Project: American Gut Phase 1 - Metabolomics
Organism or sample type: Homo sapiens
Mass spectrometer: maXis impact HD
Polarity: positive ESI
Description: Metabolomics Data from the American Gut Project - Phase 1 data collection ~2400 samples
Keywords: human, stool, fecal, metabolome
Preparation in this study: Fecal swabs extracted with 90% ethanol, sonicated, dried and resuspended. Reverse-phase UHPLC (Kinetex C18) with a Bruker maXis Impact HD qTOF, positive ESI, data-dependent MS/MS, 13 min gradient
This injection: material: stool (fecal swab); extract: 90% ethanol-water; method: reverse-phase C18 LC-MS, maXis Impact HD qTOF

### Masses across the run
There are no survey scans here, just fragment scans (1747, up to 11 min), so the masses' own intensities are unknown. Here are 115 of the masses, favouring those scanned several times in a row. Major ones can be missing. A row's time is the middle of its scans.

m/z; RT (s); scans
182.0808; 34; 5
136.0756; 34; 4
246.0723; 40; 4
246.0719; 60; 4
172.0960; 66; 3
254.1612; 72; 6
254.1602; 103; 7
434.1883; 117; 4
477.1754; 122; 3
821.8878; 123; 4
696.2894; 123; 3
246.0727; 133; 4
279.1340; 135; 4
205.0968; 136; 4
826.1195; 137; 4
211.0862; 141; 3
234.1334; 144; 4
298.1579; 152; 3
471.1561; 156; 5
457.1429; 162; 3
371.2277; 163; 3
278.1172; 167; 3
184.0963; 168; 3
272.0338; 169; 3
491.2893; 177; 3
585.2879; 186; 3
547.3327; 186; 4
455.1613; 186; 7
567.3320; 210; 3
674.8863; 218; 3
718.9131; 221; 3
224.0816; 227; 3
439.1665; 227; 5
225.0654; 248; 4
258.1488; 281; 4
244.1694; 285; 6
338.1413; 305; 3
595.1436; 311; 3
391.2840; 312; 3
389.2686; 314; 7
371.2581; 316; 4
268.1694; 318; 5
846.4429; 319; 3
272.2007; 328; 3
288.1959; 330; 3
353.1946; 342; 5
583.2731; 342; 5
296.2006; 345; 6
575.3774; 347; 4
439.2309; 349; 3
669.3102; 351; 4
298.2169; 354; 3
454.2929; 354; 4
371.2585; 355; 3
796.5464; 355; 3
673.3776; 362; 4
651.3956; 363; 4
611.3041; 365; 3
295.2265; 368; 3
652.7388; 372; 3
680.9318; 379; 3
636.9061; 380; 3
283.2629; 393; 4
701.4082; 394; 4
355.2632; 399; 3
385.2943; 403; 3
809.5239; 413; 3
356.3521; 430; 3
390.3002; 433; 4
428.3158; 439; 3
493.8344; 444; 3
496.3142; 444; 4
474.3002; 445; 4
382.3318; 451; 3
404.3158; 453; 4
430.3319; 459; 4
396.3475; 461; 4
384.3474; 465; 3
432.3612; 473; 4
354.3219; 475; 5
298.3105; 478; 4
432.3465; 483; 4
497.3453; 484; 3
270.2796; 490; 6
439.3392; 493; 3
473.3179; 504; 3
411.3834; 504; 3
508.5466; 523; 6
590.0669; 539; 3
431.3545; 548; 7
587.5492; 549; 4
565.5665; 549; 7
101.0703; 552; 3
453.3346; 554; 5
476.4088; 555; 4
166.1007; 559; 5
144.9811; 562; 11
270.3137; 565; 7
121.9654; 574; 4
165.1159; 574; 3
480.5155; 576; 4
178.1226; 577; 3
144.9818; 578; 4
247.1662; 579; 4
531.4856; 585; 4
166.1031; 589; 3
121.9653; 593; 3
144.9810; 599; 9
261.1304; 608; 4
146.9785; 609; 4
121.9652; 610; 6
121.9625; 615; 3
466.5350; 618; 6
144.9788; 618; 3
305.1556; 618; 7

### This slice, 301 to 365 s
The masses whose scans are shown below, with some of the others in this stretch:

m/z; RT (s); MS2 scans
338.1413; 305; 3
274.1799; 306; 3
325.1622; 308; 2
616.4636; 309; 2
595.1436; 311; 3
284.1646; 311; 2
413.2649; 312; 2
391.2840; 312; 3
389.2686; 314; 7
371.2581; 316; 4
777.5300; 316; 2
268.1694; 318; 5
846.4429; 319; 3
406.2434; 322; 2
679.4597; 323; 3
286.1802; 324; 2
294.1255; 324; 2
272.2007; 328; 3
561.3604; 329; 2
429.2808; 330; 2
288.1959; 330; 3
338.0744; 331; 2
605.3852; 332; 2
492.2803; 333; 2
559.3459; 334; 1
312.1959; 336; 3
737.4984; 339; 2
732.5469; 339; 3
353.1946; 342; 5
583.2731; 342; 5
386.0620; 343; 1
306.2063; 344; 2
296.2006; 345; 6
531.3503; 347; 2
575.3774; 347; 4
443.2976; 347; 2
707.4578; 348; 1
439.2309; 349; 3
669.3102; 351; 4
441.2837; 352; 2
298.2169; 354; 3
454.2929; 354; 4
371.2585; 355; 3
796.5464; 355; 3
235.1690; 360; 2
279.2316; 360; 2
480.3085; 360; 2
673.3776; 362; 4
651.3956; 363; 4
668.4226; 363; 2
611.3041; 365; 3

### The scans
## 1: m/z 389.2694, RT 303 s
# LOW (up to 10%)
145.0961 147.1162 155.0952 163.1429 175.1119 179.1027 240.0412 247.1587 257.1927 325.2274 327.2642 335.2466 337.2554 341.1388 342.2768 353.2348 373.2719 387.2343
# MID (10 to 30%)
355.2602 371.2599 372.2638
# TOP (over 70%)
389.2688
Ion formula probably C24H37O4+.

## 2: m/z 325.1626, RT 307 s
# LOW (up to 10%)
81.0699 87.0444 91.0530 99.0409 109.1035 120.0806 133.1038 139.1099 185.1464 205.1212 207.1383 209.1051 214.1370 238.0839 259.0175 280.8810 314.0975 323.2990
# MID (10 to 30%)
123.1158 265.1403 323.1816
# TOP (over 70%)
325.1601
Mass differences fit C2H4O2 to 265.1403. Small ions: 123.1158 C9H15+, 120.0806 C8H10N+, 87.0444 C4H7O2+, 81.0699 C6H9+. Commonly read as 120.0806 (phenylalanine immonium), though other structures fit.

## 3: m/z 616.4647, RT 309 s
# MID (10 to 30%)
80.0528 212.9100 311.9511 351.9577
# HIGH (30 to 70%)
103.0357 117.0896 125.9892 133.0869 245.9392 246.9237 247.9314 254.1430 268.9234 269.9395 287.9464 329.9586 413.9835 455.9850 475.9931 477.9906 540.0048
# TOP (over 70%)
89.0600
Ion formula probably C30H66NO11+. This scan alone may not settle the call. Much of the strong signal is not assigned to this ion.

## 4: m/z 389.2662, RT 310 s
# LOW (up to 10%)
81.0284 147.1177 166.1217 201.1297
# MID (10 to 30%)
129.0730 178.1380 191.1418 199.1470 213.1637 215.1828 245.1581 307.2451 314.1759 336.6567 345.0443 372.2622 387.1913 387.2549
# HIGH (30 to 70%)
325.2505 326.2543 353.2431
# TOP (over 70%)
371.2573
Composition C24H37O4+; not identified further. This scan alone may not settle the call.

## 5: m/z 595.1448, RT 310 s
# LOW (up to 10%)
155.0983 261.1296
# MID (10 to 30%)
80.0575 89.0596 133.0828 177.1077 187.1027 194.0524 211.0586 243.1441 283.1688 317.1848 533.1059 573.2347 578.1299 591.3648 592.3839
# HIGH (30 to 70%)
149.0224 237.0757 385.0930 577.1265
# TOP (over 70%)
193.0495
Ion C30H27O13+, likely [M+H]+ of C30H26O13; structure open. (p = 0.78).
Peak formulas, by exact mass:
- m/z 89.0596 C4H9O2+
- m/z 149.0224 C8H5O3+
- m/z 193.0495 C10H9O4+
- m/z 211.0586 C10H11O5+
- m/z 237.0757 C12H13O5+
- m/z 385.0930 C20H17O8+
- m/z 533.1059 C28H21O11+
Ranked candidates for C30H26O13 [M+H]+:
- O=C(O)c1ccc(C(=O)OCCOC(=O)c2ccc(C(=O)OCCOC(=O)c3ccc(C(=O)OCCO)cc3)cc2)cc1: 43%
- O=C(O)c1ccc(C(=O)OCCOCCOCCOC(=O)c2ccc(C(=O)OC(=O)c3cccc(C(=O)O)c3)cc2)cc1: 3%
- other: 54%

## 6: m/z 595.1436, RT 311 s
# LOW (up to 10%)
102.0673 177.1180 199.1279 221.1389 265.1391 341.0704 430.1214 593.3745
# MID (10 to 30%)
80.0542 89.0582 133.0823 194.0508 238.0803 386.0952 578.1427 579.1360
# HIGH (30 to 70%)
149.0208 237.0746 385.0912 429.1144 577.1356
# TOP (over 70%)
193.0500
Tentatively O=C(O)c1ccc(C(=O)OCCOC(=O)c2ccc(C(=O)OCCOC(=O)c3ccc(C(=O)OCCO)cc3)cc2)cc1 (C30H26O13, [M+H]+). (p = 0.57).
Peak formulas, by exact mass:
- m/z 193.0500 C10H9O4+
- m/z 237.0746 C12H13O5+
- m/z 341.0704 C11H17O12+
- m/z 385.0912 C20H17O8+
- m/z 429.1144 C22H21O9+
- m/z 577.1356 C30H25O12+
- m/z 578.1427 C30H26O12+•
Ranked candidates for C30H26O13 [M+H]+:
- O=C(O)c1ccc(C(=O)OCCOC(=O)c2ccc(C(=O)OCCOC(=O)c3ccc(C(=O)OCCO)cc3)cc2)cc1: 57%
- other: 43%

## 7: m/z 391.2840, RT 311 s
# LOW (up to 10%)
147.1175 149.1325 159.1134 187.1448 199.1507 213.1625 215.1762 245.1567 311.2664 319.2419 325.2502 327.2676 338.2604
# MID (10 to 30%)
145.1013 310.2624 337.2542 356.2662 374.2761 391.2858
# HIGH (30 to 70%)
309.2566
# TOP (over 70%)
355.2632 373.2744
Tentative: 12-Ketolithocholic acid (C24H38O4, [M+H]+), CC(CCC(=O)O)C1CCC2C3CCC4CC(O)CCC4(C)C3CC(=O)C12C, or a close isomer.
Peak formulas, by exact mass:
- m/z 145.1013 C11H13+
- m/z 149.1325 C11H17+
- m/z 213.1625 C16H21+
- m/z 309.2566 C23H33+
- m/z 319.2419 C24H31+
- m/z 327.2676 C23H35O+
- m/z 355.2632 C24H35O2+
- m/z 373.2744 C24H37O3+
- m/z 391.2858 precursor

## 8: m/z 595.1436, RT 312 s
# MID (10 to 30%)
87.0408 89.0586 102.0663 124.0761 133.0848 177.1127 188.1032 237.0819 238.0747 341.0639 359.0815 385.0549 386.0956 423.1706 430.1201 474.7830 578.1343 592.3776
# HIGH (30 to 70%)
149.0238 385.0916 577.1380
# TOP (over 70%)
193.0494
Composition C30H27O13+; not identified further. (p = 0.92).
Peak formulas, by exact mass:
- m/z 89.0586 C4H9O2+
- m/z 149.0238 C8H5O3+
- m/z 193.0494 C10H9O4+
- m/z 341.0639 C18H13O7+
- m/z 385.0549 C19H13O9+
- m/z 385.0916 C20H17O8+
- m/z 430.1201 C29H18O4+•
Ranked candidates for C30H26O13 [M+H]+:
- O=C(O)c1ccc(C(=O)OCCOC(=O)c2ccc(C(=O)OCCOC(=O)c3ccc(C(=O)OCCO)cc3)cc2)cc1: 32%
- O=C(O)c1ccc(C(=O)OCCOCCOCCOC(=O)c2ccc(C(=O)OC(=O)c3cccc(C(=O)O)c3)cc2)cc1: 7%
- other: 61%

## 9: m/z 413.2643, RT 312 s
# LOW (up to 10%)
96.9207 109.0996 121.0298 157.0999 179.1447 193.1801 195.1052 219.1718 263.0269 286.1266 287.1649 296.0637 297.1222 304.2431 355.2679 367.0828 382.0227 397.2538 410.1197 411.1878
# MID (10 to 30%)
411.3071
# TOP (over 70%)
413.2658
Elutes with scan 7, and together they fit one molecule, C24H38O4, as [M+H]+ there and [M+Na]+ here. That would make the ion C24H38NaO4+.

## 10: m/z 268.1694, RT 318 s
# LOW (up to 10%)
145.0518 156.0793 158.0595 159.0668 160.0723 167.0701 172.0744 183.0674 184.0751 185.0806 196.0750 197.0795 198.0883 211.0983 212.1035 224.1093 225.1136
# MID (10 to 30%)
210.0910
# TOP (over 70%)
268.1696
Ion C18H22NO+, likely [M+H]+ of C18H21NO; structure open. (p = 0.86). Likely class: Quinolines and derivatives.
Peak formulas, by exact mass:
- m/z 145.0518 C9H7NO+•
- m/z 158.0595 C10H8NO+
- m/z 159.0668 C10H9NO+•
- m/z 172.0744 C11H10NO+
- m/z 183.0674 C12H9NO+•
- m/z 184.0751 C12H10NO+
- m/z 196.0750 C13H10NO+
- m/z 210.0910 C14H12NO+
- m/z 211.0983 C14H13NO+•
- m/z 268.1696 precursor
Ranked candidates for C18H21NO [M+H]+:
- CCCCCC=CC=Cc1cc(=O)c2ccccc2[nH]1 (in silico): 11%
- CCCCC=C1CC1c1[nH]c2ccccc2c(=O)c1C: 5%
- other: 84%

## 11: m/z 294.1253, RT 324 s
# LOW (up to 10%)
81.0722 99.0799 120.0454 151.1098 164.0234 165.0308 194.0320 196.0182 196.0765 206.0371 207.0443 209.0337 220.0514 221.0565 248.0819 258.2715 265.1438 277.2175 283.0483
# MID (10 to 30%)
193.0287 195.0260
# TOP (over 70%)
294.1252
Likely calcium adduct ion: CaC12H27O3Cl+. (p = 0.72)

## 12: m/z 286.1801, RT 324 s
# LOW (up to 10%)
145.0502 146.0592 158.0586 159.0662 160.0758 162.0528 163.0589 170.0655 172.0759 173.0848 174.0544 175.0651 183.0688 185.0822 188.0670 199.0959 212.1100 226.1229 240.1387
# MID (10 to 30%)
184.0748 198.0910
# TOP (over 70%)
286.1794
Level 3: C18H23NO2 | [M+H]+ | CCCCCC=CCc1c(C)c(O)c2ccccc2[n+]1[O-] or isomer.
Peak formulas, by exact mass:
- m/z 146.0592 C9H8NO+
- m/z 158.0586 C10H8NO+
- m/z 160.0758 C10H10NO+
- m/z 172.0759 C11H10NO+
- m/z 174.0544 C10H8NO2+
- m/z 184.0748 C12H10NO+
- m/z 185.0822 C12H11NO+•
- m/z 198.0910 C13H12NO+
- m/z 226.1229 C15H16NO+
- m/z 240.1387 C16H18NO+
- m/z 286.1794 precursor

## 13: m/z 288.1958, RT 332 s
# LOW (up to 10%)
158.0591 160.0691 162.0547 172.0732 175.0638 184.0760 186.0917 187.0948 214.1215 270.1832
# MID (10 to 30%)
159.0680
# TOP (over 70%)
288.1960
Composition C18H26NO2+; not identified further. (p = 1.00).
Peak formulas, by exact mass:
- m/z 158.0591 C10H8NO+
- m/z 159.0680 C10H9NO+•
- m/z 162.0547 C9H8NO2+
- m/z 186.0917 C12H12NO+
- m/z 214.1215 C14H16NO+
- m/z 270.1832 C18H24NO+
- m/z 288.1960 precursor

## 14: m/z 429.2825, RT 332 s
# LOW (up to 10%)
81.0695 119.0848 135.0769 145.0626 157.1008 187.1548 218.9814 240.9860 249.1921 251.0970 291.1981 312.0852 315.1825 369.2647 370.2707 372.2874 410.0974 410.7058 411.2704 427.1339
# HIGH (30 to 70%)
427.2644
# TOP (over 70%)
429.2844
Mass differences fit H2O to 411.2704. Small ions: 157.1008 C12H13+, 119.0848 C9H11+, 81.0695 C6H9+.

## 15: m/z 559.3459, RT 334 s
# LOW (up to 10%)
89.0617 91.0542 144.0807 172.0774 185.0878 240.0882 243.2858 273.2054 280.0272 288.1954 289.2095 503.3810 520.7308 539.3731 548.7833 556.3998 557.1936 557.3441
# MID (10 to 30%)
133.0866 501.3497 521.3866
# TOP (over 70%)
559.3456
Small ions: 144.0807 C10H10N+, 91.0542 C7H7+. Commonly read as 91.0542 (benzyl or tropylium), though other structures fit.

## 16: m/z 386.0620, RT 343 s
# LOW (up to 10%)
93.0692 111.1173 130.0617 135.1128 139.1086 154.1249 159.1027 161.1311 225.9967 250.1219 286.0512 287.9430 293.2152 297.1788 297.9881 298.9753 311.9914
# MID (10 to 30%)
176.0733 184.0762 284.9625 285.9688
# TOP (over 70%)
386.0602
Small ions: 111.1173 C8H15+, 93.0692 C7H9+.

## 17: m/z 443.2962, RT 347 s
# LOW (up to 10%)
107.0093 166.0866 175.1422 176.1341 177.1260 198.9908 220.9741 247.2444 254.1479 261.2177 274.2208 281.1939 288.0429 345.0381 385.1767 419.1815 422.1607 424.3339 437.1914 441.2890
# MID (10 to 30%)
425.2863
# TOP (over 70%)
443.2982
Mass differences fit H2O to 425.2863. Small ions: 166.0866 C9H12NO2+.

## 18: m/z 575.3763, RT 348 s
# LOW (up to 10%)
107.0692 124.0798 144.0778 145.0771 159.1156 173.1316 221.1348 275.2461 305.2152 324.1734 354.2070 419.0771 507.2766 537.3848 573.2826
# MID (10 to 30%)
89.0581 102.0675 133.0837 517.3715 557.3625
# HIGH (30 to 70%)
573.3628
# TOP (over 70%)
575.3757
Mass differences fit H2O to 557.3625. Small ions: 173.1316 C13H17+, 159.1156 C12H15+, 107.0692 C4H11O3+.

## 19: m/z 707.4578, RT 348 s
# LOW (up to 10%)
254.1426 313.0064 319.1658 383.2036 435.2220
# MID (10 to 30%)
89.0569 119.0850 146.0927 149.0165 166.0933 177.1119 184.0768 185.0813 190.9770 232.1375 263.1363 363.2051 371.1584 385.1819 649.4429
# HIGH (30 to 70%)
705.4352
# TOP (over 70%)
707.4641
Small ions: 119.0850 C9H11+.

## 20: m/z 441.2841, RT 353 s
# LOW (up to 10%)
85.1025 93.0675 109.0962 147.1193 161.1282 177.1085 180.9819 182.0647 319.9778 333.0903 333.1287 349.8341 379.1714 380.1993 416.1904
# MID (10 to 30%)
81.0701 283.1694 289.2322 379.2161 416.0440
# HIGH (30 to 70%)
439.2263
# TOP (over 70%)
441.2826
Small ions: 81.0701 C6H9+.

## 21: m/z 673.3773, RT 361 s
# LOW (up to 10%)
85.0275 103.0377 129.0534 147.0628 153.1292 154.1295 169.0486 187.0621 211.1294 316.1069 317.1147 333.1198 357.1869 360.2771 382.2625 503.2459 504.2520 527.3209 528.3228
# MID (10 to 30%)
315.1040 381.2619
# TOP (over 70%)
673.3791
[M+Na]+ of C32H58O13; a weak lead is Rha-Rha-C10-C10, CCCCCCCC(CC(=O)O)OC(=O)CC(CCCCCCC)OC1OC(C)C(O)C(O)C1OC1OC(C)C(O)C(O)C1O or something close to it. (p = 0.66). Likely class: Fatty Acyls.
Peak formulas, by exact mass:
- m/z 85.0275 C4H5O2+
- m/z 103.0377 C4H7O3+
- m/z 129.0534 C6H9O3+
- m/z 169.0486 C8H9O4+
- m/z 211.1294 C10H20NaO3+
- m/z 315.1040 C12H20NaO8+
- m/z 357.1869 C16H30NaO7+
- m/z 527.3209 C28H47O9+
- m/z 673.3791 precursor

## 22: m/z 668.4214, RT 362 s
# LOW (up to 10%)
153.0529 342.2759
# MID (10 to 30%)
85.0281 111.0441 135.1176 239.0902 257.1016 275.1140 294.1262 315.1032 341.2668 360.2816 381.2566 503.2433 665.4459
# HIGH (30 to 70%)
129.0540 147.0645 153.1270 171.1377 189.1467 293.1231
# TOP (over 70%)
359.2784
Elutes with scan 21, and together they fit one molecule, C32H58O13, as [M+Na]+ there and [M+NH4]+ here. [M+NH4]+ of C32H58O13; a weak lead is Rha-Rha-C10-C10, CCCCCCCC(CC(=O)O)OC(=O)CC(CCCCCCC)OC1OC(C)C(O)C(O)C1OC1OC(C)C(O)C(O)C1O or something close to it. (p = 0.51).
Peak formulas, by exact mass:
- m/z 85.0281 C4H5O2+
- m/z 111.0441 C6H7O2+
- m/z 129.0540 C6H9O3+
- m/z 147.0645 C6H11O4+
- m/z 153.1270 C10H17O+
- m/z 171.1377 C10H19O2+
- m/z 239.0902 C12H15O5+
- m/z 257.1016 C12H17O6+
- m/z 275.1140 C15H17NO4+•
- m/z 293.1231 C12H21O8+
- m/z 341.2668 C20H37O4+
- m/z 359.2784 C20H39O5+
Ranked candidates for C32H58O13 [M+NH4]+:
- Rha-Rha-C10-C10, CCCCCCCC(CC(=O)O)OC(=O)CC(CCCCCCC)OC1OC(C)C(O)C(O)C1OC1OC(C)C(O)C(O)C1O: 29%
- CCCCCCCC(CC(=O)O)OC(=O)CC(CCCCCCC)OC1OC(C)C(O)C(OC2OC(C)C(O)C(O)C2O)C1O: 5%
- CCCCCCCC(CC(=O)O)OC(=O)CC(CCCCCCC)OC1(OC2OC(C)C(O)C(O)C2O)COC(C)C(O)C1O: 3%
- other: 63%

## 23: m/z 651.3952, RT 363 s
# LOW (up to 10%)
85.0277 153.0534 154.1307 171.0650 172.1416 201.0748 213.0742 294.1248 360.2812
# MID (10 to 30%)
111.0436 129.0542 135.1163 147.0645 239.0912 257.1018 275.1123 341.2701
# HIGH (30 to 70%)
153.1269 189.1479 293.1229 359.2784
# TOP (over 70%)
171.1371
Appears at about the same time as scan 21, and together they fit one molecule, C32H58O13, as [M+Na]+ there and [M+H]+ here. The ion is then C32H59O13+.
Peak formulas, by exact mass:
- m/z 85.0277 C4H5O2+
- m/z 111.0436 C6H7O2+
- m/z 129.0542 C6H9O3+
- m/z 135.1163 C10H15+
- m/z 147.0645 C6H11O4+
- m/z 153.0534 C8H9O3+
- m/z 153.1269 C10H17O+
- m/z 171.0650 C8H11O4+
- m/z 171.1371 C10H19O2+
- m/z 189.1479 C10H21O3+
- m/z 239.0912 C12H15O5+
- m/z 257.1018 C12H17O6+
- m/z 275.1123 C12H19O7+
- m/z 293.1229 C12H21O8+
- m/z 359.2784 C20H39O5+
Ranked candidates for C32H58O13 [M+H]+:
- Rha-Rha-C10-C10, CCCCCCCC(CC(=O)O)OC(=O)CC(CCCCCCC)OC1OC(C)C(O)C(O)C1OC1OC(C)C(O)C(O)C1O: 49%
- CCCCCCCC(CC(=O)O)OC(=O)CC(CCCCCCC)OC1OC(C)C(O)C(OC2OC(C)C(O)C(O)C2O)C1O: 8%
- other: 43%

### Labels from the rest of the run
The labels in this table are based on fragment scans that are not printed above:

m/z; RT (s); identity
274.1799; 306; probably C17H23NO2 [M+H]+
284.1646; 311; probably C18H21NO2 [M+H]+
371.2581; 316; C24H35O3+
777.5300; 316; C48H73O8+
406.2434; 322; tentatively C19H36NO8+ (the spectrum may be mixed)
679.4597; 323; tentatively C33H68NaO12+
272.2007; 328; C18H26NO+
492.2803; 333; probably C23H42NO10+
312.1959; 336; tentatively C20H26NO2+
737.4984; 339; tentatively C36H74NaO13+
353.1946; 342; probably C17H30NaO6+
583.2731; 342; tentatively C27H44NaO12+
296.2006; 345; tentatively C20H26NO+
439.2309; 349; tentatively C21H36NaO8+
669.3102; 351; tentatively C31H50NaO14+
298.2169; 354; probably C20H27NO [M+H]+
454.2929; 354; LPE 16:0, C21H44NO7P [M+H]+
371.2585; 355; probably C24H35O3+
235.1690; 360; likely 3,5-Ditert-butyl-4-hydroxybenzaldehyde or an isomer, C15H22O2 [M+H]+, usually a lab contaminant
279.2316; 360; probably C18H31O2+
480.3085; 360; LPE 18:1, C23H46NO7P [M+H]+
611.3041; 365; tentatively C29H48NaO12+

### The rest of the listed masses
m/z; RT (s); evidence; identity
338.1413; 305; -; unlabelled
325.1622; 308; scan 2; unlabelled
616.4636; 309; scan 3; tentatively C30H66NO11+ (the spectrum may be mixed)
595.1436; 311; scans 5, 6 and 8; tentatively O=C(O)c1ccc(C(=O)OCCOC(=O)c2ccc(C(=O)OCCOC(=O)c3ccc(C(=O)OCCO)cc3)cc2)cc1, C30H26O13 [M+H]+, usually a lab contaminant
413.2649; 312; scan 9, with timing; probably [M+Na]+ of the molecule that gives 391.2840 (tentatively 12-Ketolithocholic acid or an isomer)
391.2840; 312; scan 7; tentatively 12-Ketolithocholic acid or an isomer, C24H38O4 [M+H]+
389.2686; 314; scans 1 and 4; tentatively C24H37O4+
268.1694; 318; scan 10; probably C18H21NO [M+H]+
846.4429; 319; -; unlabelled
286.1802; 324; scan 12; tentatively CCCCCC=CCc1c(C)c(O)c2ccccc2[n+]1[O-] or an isomer, C18H23NO2 [M+H]+
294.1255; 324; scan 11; probably a calcium adduct ion
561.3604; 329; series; probably an ethoxylated polymer, in a series with steps of C2H4O
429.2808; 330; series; probably an ethoxylated polymer, in a series with steps of C2H4O
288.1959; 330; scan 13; C18H26NO2+
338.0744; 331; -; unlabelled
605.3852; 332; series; probably an ethoxylated polymer, in a series with steps of C2H4O
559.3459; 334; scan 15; unlabelled
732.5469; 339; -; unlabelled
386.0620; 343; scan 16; unlabelled
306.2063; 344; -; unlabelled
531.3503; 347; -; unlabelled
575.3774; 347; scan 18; unlabelled
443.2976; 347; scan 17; unlabelled
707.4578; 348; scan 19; unlabelled
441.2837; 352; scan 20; unlabelled
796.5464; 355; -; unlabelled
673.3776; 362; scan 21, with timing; probably [M+Na]+ of the molecule that gives 668.4226 (tentatively Rha-Rha-C10-C10 or an isomer)
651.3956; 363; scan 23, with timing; probably [M+H]+ of the molecule that gives 668.4226 (tentatively Rha-Rha-C10-C10 or an isomer)
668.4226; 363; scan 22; tentatively Rha-Rha-C10-C10 or an isomer, C32H58O13 [M+NH4]+

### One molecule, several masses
- At 312 s, 2 masses probably come from one molecule, tentatively 12-Ketolithocholic acid or an isomer (C24H38O4): 391.2840 [M+H]+ and 413.2649 [M+Na]+.
- At 363 s, 3 masses probably come from one molecule, tentatively Rha-Rha-C10-C10 or an isomer (C32H58O13): 668.4226 [M+NH4]+, 651.3956 [M+H]+ and 673.3776 [M+Na]+.